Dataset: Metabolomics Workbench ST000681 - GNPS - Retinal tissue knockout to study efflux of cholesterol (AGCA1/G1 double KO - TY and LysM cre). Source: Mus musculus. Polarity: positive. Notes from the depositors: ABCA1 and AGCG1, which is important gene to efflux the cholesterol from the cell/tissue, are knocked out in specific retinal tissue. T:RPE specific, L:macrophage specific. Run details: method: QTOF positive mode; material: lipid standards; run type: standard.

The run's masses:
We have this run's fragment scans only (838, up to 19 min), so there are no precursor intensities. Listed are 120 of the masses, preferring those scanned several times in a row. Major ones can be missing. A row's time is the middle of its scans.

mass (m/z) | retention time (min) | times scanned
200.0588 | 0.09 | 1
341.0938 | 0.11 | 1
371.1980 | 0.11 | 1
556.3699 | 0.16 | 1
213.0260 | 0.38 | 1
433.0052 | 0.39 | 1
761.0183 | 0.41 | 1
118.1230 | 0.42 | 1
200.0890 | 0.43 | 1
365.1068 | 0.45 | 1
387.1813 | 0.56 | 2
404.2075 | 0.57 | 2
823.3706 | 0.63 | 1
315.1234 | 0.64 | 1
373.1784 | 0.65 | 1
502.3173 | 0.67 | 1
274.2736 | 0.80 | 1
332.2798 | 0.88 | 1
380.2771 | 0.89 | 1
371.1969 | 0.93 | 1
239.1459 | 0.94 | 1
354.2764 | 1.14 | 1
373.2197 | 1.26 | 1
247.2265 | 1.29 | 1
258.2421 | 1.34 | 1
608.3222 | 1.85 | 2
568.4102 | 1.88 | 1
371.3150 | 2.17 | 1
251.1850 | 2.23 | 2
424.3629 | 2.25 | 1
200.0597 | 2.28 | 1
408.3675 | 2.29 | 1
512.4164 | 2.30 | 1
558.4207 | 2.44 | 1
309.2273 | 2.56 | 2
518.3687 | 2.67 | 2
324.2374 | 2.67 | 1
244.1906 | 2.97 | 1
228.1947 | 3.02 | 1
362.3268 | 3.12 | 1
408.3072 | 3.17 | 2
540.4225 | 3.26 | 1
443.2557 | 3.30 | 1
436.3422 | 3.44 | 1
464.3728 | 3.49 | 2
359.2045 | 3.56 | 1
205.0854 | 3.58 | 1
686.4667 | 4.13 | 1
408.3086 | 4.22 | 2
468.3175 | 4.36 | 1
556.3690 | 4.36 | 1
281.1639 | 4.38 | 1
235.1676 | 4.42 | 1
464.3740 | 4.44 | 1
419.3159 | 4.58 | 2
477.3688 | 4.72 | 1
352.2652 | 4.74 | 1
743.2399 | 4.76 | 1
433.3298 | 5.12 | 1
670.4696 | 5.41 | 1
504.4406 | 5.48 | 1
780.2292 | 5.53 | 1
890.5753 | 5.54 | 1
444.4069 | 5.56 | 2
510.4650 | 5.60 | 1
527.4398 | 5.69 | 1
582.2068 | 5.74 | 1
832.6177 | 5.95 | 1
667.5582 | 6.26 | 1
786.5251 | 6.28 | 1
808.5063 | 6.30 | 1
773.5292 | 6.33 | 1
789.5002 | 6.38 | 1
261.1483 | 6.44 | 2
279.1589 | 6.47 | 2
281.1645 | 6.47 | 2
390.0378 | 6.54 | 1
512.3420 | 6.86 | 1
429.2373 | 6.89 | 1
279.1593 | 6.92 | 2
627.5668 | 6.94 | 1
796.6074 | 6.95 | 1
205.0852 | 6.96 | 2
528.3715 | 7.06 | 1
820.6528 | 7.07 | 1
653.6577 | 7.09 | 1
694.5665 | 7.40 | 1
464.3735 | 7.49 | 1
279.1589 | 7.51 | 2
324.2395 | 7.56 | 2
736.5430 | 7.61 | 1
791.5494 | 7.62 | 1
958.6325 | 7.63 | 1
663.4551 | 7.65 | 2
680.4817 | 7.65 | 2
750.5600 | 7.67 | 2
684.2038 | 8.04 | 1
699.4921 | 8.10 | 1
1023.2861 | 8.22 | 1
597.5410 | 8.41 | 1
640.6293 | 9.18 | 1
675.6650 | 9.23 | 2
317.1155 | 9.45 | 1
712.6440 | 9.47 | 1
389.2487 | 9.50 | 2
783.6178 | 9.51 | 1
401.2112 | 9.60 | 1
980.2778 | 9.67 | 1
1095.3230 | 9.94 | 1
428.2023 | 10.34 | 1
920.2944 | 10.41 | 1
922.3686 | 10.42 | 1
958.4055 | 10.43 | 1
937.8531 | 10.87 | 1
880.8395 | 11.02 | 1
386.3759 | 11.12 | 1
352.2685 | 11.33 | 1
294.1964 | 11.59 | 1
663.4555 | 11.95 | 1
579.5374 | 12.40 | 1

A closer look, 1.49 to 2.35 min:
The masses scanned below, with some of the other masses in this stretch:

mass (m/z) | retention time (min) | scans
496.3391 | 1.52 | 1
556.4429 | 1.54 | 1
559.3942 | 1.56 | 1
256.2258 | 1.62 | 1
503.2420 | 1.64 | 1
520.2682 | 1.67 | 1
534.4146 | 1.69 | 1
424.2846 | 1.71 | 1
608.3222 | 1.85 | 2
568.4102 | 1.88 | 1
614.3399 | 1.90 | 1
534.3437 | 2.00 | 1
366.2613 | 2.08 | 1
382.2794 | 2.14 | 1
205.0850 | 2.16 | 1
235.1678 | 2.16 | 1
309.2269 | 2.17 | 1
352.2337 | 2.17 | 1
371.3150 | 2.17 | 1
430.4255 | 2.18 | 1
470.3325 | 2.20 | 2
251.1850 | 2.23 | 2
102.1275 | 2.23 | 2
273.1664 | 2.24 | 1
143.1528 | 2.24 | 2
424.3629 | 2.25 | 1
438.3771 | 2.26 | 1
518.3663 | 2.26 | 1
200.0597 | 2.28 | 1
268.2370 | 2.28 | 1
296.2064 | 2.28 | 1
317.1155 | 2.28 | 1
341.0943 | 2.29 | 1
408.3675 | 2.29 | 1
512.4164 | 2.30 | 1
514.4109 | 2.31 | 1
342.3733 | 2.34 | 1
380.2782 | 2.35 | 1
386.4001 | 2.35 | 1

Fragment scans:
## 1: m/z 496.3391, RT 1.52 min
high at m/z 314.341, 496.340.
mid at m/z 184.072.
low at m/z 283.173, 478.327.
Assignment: Ion formula C24H51NO7P+; adduct and structure open. Estimated probability 0.95.
Peak assignments:
  m/z 184.072 C5H15NO4P+
  m/z 314.341 C20H44NO+
  m/z 496.340 C24H51NO7P+ precursor

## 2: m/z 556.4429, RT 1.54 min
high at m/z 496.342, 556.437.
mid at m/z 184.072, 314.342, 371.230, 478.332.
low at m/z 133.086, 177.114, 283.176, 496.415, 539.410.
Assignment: Ion formula C28H62NO9+; adduct and structure open.

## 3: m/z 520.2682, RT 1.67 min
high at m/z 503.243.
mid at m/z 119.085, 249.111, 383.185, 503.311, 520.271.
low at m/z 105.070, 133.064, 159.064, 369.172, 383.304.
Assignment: Ion formula probably C31H38NO6+. Estimated probability 0.58.
Peak assignments:
  m/z 105.070 C8H9+
  m/z 119.085 C9H11+
  m/z 133.064 C9H9O+
  m/z 159.064 C7H11O4+
  m/z 249.111 C14H17O4+
  m/z 383.185 C23H27O5+
  m/z 503.243 C31H35O6+ loss of NH3
  m/z 520.271 C31H38NO6+ precursor

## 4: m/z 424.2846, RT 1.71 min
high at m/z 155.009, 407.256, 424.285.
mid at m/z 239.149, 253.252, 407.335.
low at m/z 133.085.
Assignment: Precursor loses NH3 to 407.256. Ranked ion formulas (unconfirmed): C20H43NO6P+, score 0.14. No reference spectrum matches.

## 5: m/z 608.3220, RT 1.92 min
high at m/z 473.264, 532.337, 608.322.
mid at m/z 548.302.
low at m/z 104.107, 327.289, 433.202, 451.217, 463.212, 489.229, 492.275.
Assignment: Precursor loses C2H4O2 to 548.302. Fragments with one fitting formula: 104.107 C5H14NO+. Ranked ion formulas (unconfirmed): C30H51NNaO8S+, score 0.09. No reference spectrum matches.

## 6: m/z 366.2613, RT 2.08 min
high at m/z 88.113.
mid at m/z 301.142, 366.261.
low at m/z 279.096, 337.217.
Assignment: Fragments with one fitting formula: 88.113 C5H14N+. Ranked ion formulas (unconfirmed): C21H36NO4+, score 0.12. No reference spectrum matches.

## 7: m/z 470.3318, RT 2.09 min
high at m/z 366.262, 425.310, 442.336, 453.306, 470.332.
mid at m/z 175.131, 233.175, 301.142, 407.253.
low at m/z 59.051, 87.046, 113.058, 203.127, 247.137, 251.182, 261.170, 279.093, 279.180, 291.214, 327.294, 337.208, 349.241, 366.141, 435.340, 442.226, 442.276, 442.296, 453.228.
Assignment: Precursor loses NH3 to 453.306, CO to 442.336, CH3NO to 425.310. No formula scored well. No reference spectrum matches.

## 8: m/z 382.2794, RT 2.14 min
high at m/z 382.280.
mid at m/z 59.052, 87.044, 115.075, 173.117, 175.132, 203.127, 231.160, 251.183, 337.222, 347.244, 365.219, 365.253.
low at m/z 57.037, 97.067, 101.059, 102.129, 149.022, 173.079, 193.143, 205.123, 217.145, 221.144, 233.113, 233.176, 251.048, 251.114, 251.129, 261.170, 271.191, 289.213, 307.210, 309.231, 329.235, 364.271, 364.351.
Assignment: Precursor loses NH3 to 365.253, C2H7N to 337.222. Fragments with one fitting formula: 87.044 C4H7O2+. No formula scored well. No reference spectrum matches.

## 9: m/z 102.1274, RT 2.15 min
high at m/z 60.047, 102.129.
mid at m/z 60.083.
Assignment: Ion formula probably C6H16N+. Much of the strong signal is not assigned to this ion.

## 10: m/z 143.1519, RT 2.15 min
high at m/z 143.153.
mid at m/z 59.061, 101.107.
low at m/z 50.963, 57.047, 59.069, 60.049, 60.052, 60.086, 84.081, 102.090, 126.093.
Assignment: C8H19N2+; most likely C8H18N2 as [M+H]+. No structure assigned. Estimated probability 0.84.
Peak assignments:
  m/z 59.061 C2H7N2+ loss of C6H12
  m/z 84.081 C5H10N+ loss of C3H9N
  m/z 101.107 C5H13N2+ loss of C3H6
  m/z 143.153 C8H19N2+ precursor

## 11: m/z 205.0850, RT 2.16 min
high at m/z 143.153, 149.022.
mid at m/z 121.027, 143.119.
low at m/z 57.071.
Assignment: [M+H-H2O]+ of C12H14O4; probably Monobutyl phthalate, CCCCOC(=O)c1ccccc1C(=O)O or a near isomer. Estimated probability 0.75.
Possible structures for C12H14O4 [M+H-H2O]+ (probability):
  Monobutyl phthalate, CCCCOC(=O)c1ccccc1C(=O)O 0.45
  not listed 0.55
Peak assignments:
  m/z 121.027 C7H5O2+ loss of C5H8O
  m/z 149.022 C8H5O3+ loss of C4H8

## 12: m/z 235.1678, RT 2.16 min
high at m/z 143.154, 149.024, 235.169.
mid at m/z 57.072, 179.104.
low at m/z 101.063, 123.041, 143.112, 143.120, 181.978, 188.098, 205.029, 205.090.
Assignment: Ion formula probably C15H23O2+. A better scan would help confirm this. Much of the strong signal is not assigned to this ion.

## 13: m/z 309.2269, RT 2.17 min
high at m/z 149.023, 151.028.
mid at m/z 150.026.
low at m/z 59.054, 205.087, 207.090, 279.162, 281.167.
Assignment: Ion formula probably C15H33O6+. Another ion of the same compound would help confirm this.

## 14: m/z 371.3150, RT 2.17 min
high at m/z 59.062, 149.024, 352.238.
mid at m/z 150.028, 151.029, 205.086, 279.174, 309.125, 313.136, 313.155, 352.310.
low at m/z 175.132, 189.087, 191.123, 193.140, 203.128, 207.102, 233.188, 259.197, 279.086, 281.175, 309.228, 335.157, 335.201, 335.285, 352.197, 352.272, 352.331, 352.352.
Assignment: Ion formula probably C22H43O4+. The call may need more than this one scan. Much of the strong signal is not assigned to this ion.

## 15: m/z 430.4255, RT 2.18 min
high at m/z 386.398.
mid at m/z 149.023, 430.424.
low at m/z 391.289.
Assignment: Ion formula C26H56NO3+; adduct and structure open. Estimated probability 0.96.
Peak assignments:
  m/z 386.398 C24H52NO2+ loss of C2H4O
  m/z 430.424 C26H56NO3+ precursor

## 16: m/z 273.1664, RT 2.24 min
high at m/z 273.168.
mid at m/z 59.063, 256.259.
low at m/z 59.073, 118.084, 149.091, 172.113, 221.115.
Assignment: No formula scored well. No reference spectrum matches.

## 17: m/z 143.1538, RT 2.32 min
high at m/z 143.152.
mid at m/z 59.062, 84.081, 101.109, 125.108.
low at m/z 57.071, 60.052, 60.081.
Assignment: Precursor loses C3H9N to 84.081. Fragments with one fitting formula: 84.081 C5H10N+, 60.081 C3H10N+. No formula scored well. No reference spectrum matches.

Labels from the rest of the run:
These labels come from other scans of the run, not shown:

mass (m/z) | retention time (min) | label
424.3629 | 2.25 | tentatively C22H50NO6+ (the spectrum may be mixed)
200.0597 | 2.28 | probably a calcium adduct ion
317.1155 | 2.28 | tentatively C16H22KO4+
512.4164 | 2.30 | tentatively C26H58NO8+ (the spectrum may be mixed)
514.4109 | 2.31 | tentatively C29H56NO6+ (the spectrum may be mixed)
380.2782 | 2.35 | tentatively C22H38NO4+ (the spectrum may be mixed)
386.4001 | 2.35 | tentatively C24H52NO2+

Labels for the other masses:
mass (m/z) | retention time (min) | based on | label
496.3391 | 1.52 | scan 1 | C24H51NO7P+
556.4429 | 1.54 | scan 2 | probably C28H62NO9+
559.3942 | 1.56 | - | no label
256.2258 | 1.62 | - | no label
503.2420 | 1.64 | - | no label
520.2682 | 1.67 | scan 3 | tentatively C31H38NO6+
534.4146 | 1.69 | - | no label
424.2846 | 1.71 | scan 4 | no label
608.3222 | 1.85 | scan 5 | no label
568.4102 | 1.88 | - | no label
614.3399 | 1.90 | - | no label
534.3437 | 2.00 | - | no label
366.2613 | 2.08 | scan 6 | no label
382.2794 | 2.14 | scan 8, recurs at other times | no label (perhaps background, or a peak's tail)
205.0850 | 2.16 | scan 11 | likely Monobutyl phthalate or an isomer, C12H14O4 [M+H-H2O]+, usually a lab contaminant
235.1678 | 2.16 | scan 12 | tentatively C15H23O2+ (the spectrum may be mixed)
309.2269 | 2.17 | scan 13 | tentatively C15H33O6+
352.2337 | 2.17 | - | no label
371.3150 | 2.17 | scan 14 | tentatively C22H43O4+ (the spectrum may be mixed)
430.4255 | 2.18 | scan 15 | C26H56NO3+
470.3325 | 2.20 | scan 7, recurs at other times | no label (perhaps background, or a peak's tail)
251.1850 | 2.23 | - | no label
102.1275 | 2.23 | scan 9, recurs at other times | tentatively C6H16N+ (the spectrum may be mixed) (perhaps background, or a peak's tail)
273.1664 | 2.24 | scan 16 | no label
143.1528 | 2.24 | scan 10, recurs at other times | probably C8H18N2 [M+H]+ (perhaps background, or a peak's tail)
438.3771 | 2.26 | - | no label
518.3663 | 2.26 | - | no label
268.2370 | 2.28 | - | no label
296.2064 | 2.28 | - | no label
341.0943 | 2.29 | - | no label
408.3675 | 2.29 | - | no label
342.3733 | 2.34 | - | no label